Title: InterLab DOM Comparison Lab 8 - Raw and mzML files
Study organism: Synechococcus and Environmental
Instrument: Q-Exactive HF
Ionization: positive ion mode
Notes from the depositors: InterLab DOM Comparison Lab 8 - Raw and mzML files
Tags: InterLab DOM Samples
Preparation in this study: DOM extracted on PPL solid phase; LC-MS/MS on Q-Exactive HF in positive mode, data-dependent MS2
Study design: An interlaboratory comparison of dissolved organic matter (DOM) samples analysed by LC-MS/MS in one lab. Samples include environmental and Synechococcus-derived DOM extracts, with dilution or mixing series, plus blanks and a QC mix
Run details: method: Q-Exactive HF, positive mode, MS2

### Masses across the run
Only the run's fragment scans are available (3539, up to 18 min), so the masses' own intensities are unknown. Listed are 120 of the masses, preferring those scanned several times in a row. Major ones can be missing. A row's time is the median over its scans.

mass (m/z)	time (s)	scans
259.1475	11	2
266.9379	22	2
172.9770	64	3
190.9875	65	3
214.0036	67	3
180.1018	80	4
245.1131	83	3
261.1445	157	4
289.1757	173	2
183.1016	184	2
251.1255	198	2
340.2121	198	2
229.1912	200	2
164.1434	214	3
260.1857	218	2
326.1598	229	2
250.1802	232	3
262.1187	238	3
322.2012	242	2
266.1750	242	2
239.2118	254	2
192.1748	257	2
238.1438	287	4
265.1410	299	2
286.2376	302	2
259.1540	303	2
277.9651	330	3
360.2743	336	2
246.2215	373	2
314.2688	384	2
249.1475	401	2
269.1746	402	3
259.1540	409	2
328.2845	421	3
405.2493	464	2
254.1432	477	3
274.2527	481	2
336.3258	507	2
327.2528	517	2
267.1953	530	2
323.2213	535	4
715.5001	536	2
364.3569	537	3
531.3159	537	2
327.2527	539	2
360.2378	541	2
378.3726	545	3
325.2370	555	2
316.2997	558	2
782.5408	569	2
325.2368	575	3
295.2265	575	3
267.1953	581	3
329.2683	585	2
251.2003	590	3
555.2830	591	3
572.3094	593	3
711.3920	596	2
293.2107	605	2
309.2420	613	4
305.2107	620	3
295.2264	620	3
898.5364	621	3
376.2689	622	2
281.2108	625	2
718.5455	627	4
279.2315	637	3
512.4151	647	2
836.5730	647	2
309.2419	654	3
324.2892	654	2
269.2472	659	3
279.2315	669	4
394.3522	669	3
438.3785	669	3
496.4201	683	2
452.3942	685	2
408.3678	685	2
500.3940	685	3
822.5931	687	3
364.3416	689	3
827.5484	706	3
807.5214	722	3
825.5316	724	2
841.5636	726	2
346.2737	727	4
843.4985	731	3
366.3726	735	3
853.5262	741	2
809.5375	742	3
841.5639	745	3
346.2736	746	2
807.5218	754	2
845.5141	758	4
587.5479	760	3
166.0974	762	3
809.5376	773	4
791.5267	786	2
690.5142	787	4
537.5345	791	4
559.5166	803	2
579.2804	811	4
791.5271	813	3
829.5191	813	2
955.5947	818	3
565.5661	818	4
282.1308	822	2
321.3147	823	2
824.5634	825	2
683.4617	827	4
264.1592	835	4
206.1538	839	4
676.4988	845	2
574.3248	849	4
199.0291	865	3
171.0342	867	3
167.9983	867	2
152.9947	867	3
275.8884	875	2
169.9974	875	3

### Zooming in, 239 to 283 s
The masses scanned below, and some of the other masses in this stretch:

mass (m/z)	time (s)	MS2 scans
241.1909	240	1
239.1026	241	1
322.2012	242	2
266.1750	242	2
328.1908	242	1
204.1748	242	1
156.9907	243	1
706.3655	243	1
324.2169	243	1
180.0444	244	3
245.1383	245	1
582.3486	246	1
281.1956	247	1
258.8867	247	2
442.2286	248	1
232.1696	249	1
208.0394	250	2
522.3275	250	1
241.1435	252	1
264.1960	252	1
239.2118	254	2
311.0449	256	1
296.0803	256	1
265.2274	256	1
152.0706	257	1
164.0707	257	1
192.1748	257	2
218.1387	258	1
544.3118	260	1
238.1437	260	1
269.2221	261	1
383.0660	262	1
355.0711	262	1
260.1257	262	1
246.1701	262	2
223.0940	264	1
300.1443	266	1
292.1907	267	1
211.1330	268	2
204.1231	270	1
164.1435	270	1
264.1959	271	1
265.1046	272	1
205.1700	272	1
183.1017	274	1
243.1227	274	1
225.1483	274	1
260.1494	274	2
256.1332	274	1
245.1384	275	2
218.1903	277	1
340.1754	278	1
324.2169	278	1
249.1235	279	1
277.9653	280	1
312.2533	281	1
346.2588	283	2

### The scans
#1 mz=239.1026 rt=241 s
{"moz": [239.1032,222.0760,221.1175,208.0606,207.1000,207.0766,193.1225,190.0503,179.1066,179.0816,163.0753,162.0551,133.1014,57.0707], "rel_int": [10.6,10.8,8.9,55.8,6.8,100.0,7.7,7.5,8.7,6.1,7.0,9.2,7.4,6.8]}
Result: Ion formula C11H15N2O4+; adduct and structure open. Estimated probability 1.00.
Peaks: m/z 239.1032 precursor; m/z 222.0760 C11H12NO4+; m/z 208.0606 C10H10NO4+; m/z 207.0766 C10H11N2O3+; m/z 190.0503 C10H8NO3+; m/z 179.0816 C9H11N2O2+; m/z 163.0753 C10H11O2+; m/z 162.0551 C9H8NO2+; m/z 133.1014 C10H13+; m/z 57.0707 C4H9+

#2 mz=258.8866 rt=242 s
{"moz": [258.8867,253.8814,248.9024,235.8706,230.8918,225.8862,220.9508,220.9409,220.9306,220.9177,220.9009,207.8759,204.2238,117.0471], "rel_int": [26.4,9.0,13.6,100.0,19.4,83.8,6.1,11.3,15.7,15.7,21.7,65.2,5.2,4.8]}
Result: Likely iron adduct ion: Fe2C4H5NO5+. Estimated probability 0.76.

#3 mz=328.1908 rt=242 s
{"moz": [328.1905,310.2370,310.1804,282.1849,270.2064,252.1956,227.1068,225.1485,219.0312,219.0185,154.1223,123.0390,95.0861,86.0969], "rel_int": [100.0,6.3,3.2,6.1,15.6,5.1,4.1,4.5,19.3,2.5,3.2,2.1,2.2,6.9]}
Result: Ion formula probably C20H26NO3+.

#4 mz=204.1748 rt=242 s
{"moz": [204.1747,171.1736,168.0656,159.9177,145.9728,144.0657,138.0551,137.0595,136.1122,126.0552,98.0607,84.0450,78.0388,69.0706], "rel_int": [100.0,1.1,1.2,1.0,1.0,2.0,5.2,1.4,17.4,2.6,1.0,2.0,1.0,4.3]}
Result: Ion formula C14H22N+; adduct and structure open. Estimated probability 0.95.
Peaks: m/z 204.1747 precursor; m/z 136.1122 C9H14N+; m/z 69.0706 C5H9+

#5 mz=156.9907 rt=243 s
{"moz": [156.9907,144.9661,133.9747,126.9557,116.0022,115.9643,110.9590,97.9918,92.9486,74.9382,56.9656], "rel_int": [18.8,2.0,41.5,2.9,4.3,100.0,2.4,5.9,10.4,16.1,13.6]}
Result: Reads as inorganic or metal-containing ion. Estimated probability 0.80.

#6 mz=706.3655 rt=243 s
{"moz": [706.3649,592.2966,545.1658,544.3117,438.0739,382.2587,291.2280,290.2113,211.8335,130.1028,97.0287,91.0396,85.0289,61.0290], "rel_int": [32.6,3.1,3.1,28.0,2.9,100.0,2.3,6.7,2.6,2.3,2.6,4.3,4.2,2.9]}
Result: Level 4: C43H48FN3O5 | [M+H]+.
Peaks: m/z 706.3649 precursor; m/z 544.3117 C37H39FN3+; m/z 382.2587 C21H36NO5+; m/z 290.2113 C18H28NO2+; m/z 91.0396 C3H7O3+; m/z 85.0289 C4H5O2+

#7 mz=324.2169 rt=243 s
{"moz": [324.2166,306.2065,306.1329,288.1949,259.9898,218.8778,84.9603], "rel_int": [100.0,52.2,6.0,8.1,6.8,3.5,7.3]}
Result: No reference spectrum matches. Tentative formulas, best first: C18H30NO4+ 0.87. If right, neutral C18H29NO4, [M+H]+. Precursor loses H2O to 306.2065.

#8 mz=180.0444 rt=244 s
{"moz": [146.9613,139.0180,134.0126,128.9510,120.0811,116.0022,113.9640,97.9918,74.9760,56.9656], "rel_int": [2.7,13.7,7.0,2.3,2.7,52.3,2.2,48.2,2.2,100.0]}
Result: Likely calcium adduct ion: CaC6H10N3O+. Estimated probability 0.94.

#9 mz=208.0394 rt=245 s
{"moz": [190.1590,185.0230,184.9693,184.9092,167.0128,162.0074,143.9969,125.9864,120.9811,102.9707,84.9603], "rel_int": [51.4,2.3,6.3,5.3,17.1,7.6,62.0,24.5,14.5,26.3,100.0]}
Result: Likely calcium adduct ion: CaC7H10N3O2+. Estimated probability 0.80.

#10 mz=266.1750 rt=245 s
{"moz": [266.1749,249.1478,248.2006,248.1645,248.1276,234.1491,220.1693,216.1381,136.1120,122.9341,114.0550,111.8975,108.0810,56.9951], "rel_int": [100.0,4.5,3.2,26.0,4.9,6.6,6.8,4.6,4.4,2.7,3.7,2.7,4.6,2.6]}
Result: Ion formula C15H24NO3+; adduct and structure open. Estimated probability 0.98.
Peaks: m/z 266.1749 precursor; m/z 248.1645 C15H22NO2+; m/z 234.1491 C14H20NO2+; m/z 220.1693 C14H22NO+; m/z 216.1381 C14H18NO+; m/z 136.1120 C9H14N+; m/z 114.0550 C5H8NO2+; m/z 108.0810 C7H10N+

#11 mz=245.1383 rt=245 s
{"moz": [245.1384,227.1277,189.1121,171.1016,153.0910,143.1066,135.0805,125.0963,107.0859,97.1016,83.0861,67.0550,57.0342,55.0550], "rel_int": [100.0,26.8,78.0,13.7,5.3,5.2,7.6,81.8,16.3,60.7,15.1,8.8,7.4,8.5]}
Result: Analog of Diethyl 2-methyl-3-oxosuccinate (CCOC(=O)C(=O)C(C)C(=O)OCC); mass difference +42.0470, +C3H6. 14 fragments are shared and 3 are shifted. That gives C12H20O5 ([M+H]+). Treat the relationship as a lead only.
Peaks: m/z 245.1384 precursor; m/z 189.1121 C9H17O4+; m/z 171.1016 C9H15O3+; m/z 153.0910 C9H13O2+; m/z 135.0805 C9H11O+; m/z 125.0963 C8H13O+; m/z 107.0859 C8H11+; m/z 97.1016 C7H13+; m/z 83.0861 C6H11+; m/z 67.0550 C5H7+; m/z 57.0342 C3H5O+; m/z 55.0550 C4H7+

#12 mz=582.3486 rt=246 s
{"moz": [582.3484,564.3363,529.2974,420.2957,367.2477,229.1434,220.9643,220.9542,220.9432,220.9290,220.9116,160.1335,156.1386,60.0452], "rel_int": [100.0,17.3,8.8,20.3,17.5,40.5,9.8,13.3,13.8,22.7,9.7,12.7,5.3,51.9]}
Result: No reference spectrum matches. No confident formula.

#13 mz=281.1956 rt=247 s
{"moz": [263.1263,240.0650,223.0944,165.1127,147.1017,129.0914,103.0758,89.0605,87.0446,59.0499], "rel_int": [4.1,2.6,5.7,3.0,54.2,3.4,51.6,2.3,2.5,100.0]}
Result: Likely formula C13H28O6 ([M+H]+, ion C13H29O6+). Estimated probability 0.99. Class: Organooxygen compounds.
Peaks: m/z 147.1017 C7H15O3+; m/z 103.0758 C5H11O2+; m/z 59.0499 C3H7O+
Ranked candidates for C13H28O6 [M+H]+: COCCOCCOCCOCC(C)OCCOC (in silico), p=0.06; COCCOCCOCCOCC(C)OCC(C)O (in silico), p=0.06; not listed, p=0.88

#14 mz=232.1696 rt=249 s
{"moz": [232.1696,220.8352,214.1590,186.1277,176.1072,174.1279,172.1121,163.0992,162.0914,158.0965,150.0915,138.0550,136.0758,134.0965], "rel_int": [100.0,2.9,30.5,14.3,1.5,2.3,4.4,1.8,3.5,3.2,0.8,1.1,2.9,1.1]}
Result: Likely formula C15H21NO ([M+H]+, ion C15H22NO+). Estimated probability 0.92.
Peaks: m/z 232.1696 precursor; m/z 214.1590 C15H20N+; m/z 186.1277 C13H16N+; m/z 176.1072 C11H14NO+; m/z 174.1279 C12H16N+; m/z 172.1121 C12H14N+; m/z 162.0914 C10H12NO+; m/z 158.0965 C11H12N+; m/z 136.0758 C8H10NO+

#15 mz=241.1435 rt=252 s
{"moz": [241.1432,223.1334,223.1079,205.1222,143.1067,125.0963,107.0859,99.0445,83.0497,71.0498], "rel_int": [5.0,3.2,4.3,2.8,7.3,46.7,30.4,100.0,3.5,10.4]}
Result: Likely formula C13H20O4 ([M+H]+, ion C13H21O4+). Estimated probability 0.83.
Peaks: m/z 241.1432 precursor; m/z 143.1067 C8H15O2+; m/z 125.0963 C8H13O+; m/z 107.0859 C8H11+; m/z 99.0445 C5H7O2+; m/z 71.0498 C4H7O+
Ranked candidates for C13H20O4 [M+H]+: 6,6-dimethylundecane-2,5,7,10-tetrone, CC(=O)CCC(=O)C(C)(C)C(=O)CCC(C)=O (in silico), p=0.13; tridecane-2,5,9,12-tetrone, CC(=O)CCC(=O)CCCC(=O)CCC(C)=O, p=0.08; CC12CCC3(OO1)C(C)(C)CCC(=O)C3(C)O2, p=0.03; not listed, p=0.76

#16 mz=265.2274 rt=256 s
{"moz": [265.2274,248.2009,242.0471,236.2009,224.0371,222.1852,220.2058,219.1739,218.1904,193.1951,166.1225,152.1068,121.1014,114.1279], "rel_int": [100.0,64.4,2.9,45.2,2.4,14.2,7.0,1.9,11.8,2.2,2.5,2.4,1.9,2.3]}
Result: Ion formula C16H29N2O+; adduct and structure open. Estimated probability 0.94.
Peaks: m/z 265.2274 precursor; m/z 248.2009 C16H26NO+; m/z 236.2009 C15H26NO+; m/z 222.1852 C14H24NO+; m/z 220.2058 C15H26N+; m/z 218.1904 C15H24N+

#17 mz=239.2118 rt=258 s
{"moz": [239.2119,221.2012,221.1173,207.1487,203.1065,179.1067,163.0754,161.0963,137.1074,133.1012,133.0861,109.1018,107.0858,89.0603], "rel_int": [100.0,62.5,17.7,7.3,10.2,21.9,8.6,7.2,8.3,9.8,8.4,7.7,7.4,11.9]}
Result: Ion formula probably C14H27N2O+.

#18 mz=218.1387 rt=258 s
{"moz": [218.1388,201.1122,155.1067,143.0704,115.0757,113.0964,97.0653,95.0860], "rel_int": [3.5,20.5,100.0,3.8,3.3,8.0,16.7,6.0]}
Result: Ion formula C10H20NO4+; adduct and structure open. Estimated probability 1.00.
Peaks: m/z 218.1388 precursor; m/z 201.1122 C10H17O4+; m/z 155.1067 C9H15O2+; m/z 113.0964 C7H13O+; m/z 97.0653 C6H9O+; m/z 95.0860 C7H11+

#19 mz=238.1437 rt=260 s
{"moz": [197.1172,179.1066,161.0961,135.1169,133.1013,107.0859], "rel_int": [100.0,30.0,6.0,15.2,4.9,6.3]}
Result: Ion formula C13H20NO3+; adduct and structure open. Estimated probability 0.91.
Peaks: m/z 197.1172 C11H17O3+; m/z 179.1066 C11H15O2+; m/z 161.0961 C11H13O+; m/z 135.1169 C10H15+; m/z 133.1013 C10H13+; m/z 107.0859 C8H11+

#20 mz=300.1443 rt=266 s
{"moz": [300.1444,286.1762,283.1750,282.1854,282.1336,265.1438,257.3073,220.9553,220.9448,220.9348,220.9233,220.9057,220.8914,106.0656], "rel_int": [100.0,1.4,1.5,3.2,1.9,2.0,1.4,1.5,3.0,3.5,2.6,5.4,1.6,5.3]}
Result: Ion formula probably C14H22NO6+. A better scan would help confirm this.

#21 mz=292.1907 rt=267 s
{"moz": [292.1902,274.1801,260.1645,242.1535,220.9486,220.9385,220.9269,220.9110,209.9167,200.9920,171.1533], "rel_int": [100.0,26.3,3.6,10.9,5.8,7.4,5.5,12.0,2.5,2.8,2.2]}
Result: Ion formula C17H26NO3+; adduct and structure open. Estimated probability 0.96.
Peaks: m/z 292.1902 precursor; m/z 274.1801 C17H24NO2+; m/z 260.1645 C16H22NO2+; m/z 242.1535 C16H20NO+
Ranked candidates for C17H25NO3 [M+H]+: Lyconnotine, COC(=O)C(C)CC12C3=CCC(O)C1CCCN2CC=C3, p=0.46; Annopodine, COC(=O)C1=C2CC3CN4CCCC(C(O)C1)C24CC3C, p=0.19; COC(=O)C1CC(O)C2CCCN3CC4C=C1C23CC4C, p=0.04; not listed, p=0.31

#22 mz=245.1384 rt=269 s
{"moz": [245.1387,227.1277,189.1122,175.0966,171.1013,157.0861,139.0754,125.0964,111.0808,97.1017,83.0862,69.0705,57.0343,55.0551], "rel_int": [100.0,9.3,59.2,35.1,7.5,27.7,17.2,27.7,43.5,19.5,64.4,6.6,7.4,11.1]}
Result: Likely formula C12H20O5 ([M+H]+, ion C12H21O5+). Estimated probability 0.82.
Peaks: m/z 245.1387 precursor; m/z 227.1277 C12H19O4+; m/z 189.1122 C9H17O4+; m/z 175.0966 C8H15O4+; m/z 171.1013 C9H15O3+; m/z 157.0861 C8H13O3+; m/z 139.0754 C8H11O2+; m/z 125.0964 C8H13O+; m/z 111.0808 C7H11O+; m/z 97.1017 C7H13+; m/z 83.0862 C6H11+; m/z 69.0705 C5H9+; m/z 57.0343 C3H5O+; m/z 55.0551 C4H7+

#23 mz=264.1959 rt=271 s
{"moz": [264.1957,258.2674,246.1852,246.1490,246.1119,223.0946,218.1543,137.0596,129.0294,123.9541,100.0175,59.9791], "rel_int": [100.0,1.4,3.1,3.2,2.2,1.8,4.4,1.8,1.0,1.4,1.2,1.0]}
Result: Likely formula C16H25NO2 ([M+H]+, ion C16H26NO2+).

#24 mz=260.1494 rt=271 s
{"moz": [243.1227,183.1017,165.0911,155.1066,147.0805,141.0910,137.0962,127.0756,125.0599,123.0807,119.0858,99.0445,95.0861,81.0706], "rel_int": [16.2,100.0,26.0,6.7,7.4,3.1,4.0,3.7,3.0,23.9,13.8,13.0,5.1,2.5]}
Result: Ion formula C12H22NO5+; adduct and structure open. Estimated probability 1.00.
Peaks: m/z 243.1227 C12H19O5+; m/z 183.1017 C10H15O3+; m/z 165.0911 C10H13O2+; m/z 155.1066 C9H15O2+; m/z 147.0805 C10H11O+; m/z 137.0962 C9H13O+; m/z 123.0807 C8H11O+; m/z 119.0858 C9H11+; m/z 99.0445 C5H7O2+; m/z 95.0861 C7H11+

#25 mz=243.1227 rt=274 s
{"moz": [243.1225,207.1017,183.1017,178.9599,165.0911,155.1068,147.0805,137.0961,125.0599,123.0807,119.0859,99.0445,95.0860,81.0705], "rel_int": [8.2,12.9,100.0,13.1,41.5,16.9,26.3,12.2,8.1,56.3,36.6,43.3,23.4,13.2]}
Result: Ion formula C12H19O5+; adduct and structure open. Estimated probability 1.00.
Peaks: m/z 243.1225 precursor; m/z 207.1017 C12H15O3+; m/z 183.1017 C10H15O3+; m/z 165.0911 C10H13O2+; m/z 155.1068 C9H15O2+; m/z 147.0805 C10H11O+; m/z 137.0961 C9H13O+; m/z 125.0599 C7H9O2+; m/z 123.0807 C8H11O+; m/z 119.0859 C9H11+; m/z 99.0445 C5H7O2+; m/z 95.0860 C7H11+; m/z 81.0705 C6H9+

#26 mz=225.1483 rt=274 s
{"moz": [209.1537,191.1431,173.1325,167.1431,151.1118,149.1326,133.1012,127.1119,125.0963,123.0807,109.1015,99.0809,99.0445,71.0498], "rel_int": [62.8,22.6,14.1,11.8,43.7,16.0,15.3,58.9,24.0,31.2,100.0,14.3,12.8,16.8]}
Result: Ion formula C13H21O3+; adduct and structure open. Estimated probability 1.00.
Peaks: m/z 167.1431 C11H19O+; m/z 151.1118 C10H15O+; m/z 149.1326 C11H17+; m/z 133.1012 C10H13+; m/z 127.1119 C8H15O+; m/z 125.0963 C8H13O+; m/z 123.0807 C8H11O+; m/z 109.1015 C8H13+; m/z 99.0809 C6H11O+; m/z 99.0445 C5H7O2+; m/z 71.0498 C4H7O+

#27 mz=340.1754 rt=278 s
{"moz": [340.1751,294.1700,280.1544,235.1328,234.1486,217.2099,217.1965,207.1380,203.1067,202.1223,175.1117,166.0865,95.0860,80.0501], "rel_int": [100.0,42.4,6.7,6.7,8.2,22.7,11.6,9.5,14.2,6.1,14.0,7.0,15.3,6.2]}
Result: Likely formula C17H25NO6 ([M+H]+, ion C17H26NO6+). Estimated probability 0.94. Class: Carboxylic acids and derivatives.
Peaks: m/z 340.1751 precursor; m/z 294.1700 C16H24NO4+; m/z 280.1544 C15H22NO4+; m/z 235.1328 C14H19O3+; m/z 234.1486 C14H20NO2+; m/z 207.1380 C13H19O2+; m/z 203.1067 C13H15O2+; m/z 202.1223 C13H16NO+; m/z 175.1117 C12H15O+; m/z 166.0865 C9H12NO2+; m/z 95.0860 C7H11+; m/z 80.0501 C5H6N+

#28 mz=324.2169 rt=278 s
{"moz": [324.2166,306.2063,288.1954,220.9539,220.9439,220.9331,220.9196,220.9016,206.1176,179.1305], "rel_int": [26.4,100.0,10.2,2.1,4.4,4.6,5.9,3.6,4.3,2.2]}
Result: Likely formula C18H29NO4 ([M+H]+, ion C18H30NO4+). Estimated probability 0.95.
Peaks: m/z 324.2166 precursor; m/z 306.2063 C18H28NO3+; m/z 288.1954 C18H26NO2+; m/z 206.1176 C12H16NO2+

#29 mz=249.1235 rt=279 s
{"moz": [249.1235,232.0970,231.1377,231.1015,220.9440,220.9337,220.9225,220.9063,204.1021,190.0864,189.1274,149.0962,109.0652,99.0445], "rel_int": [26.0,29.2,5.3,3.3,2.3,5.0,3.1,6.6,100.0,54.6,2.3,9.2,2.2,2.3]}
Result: Likely formula C13H16N2O3 ([M+H]+, ion C13H17N2O3+). Estimated probability 0.91.
Peaks: m/z 249.1235 precursor; m/z 232.0970 C13H14NO3+; m/z 204.1021 C12H14NO2+; m/z 190.0864 C11H12NO2+; m/z 149.0962 C10H13O+
Ranked candidates for C13H16N2O3 [M+H]+: 2-(5-methoxy-1,3-dimethyl-2-oxoindol-3-yl)acetamide, COc1ccc2c(c1)C(C)(CC(N)=O)C(=O)N2C, p=0.30; not listed, p=0.70

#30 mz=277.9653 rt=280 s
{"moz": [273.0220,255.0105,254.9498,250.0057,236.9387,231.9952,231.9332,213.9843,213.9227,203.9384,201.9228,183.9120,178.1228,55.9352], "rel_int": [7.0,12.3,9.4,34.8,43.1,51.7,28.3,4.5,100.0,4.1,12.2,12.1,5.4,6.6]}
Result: Reads as inorganic or metal-containing ion. Estimated probability 0.80.

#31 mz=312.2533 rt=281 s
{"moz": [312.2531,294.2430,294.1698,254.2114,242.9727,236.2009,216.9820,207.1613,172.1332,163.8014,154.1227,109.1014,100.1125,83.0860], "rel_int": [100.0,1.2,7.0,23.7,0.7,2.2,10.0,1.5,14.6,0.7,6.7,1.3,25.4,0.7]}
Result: Level 4: C18H34NO3+.
Peaks: m/z 312.2531 precursor; m/z 294.2430 C18H32NO2+; m/z 254.2114 C15H28NO2+; m/z 236.2009 C15H26NO+; m/z 172.1332 C9H18NO2+; m/z 154.1227 C9H16NO+; m/z 109.1014 C8H13+; m/z 100.1125 C6H14N+

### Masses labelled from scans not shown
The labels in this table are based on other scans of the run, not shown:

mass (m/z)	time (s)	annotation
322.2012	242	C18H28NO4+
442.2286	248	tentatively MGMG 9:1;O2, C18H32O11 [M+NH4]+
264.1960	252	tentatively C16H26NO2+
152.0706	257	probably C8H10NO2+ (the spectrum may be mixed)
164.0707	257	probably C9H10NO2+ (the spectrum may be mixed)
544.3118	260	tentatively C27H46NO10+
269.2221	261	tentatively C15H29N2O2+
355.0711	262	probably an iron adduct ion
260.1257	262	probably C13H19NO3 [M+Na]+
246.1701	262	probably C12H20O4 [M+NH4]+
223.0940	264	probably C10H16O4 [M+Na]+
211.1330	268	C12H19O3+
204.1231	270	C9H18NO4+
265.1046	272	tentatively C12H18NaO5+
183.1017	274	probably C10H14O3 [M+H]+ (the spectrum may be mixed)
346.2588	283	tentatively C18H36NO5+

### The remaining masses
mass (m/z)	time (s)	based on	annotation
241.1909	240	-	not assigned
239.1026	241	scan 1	C11H15N2O4+
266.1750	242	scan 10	C15H24NO3+
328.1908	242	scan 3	tentatively C20H26NO3+
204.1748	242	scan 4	C14H22N+
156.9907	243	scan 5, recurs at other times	probably an inorganic or metal-containing ion (perhaps background, or a peak's tail)
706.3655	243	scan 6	probably C43H48FN3O5 [M+H]+
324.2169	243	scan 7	not assigned
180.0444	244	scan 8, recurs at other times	probably a calcium adduct ion (perhaps background, or a peak's tail)
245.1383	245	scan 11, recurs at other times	probably C12H20O5 [M+H]+ (perhaps background, or a peak's tail)
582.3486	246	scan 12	not assigned
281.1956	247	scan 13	probably C13H28O6 [M+H]+
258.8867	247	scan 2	probably an iron adduct ion
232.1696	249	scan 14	probably C15H21NO [M+H]+
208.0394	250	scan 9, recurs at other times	probably a calcium adduct ion (perhaps background, or a peak's tail)
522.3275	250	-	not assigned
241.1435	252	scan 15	probably C13H20O4 [M+H]+
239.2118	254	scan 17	tentatively C14H27N2O+
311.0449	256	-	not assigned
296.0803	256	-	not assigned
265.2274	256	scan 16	C16H29N2O+
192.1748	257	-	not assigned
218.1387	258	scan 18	C10H20NO4+
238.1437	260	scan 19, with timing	probably [M+H]+ of the molecule that gives 260.1257 (C13H19NO3)
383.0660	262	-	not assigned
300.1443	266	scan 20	tentatively C14H22NO6+
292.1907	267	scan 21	C17H26NO3+
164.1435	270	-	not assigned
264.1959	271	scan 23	probably C16H25NO2 [M+H]+
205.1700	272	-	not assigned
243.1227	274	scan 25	C12H19O5+
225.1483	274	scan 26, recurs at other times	C13H21O3+ (perhaps background, or a peak's tail)
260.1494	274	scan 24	C12H22NO5+
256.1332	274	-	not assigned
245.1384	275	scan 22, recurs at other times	probably C12H20O5 [M+H]+ (perhaps background, or a peak's tail)
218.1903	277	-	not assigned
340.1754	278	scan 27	probably C17H25NO6 [M+H]+
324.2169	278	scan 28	probably C18H29NO4 [M+H]+
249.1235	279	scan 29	probably C13H16N2O3 [M+H]+
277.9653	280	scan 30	probably an inorganic or metal-containing ion
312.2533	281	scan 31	C18H34NO3+

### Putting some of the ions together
- At 262 s, 2 masses probably come from one molecule, C13H19NO3: 260.1257 [M+Na]+ and 238.1437 [M+H]+.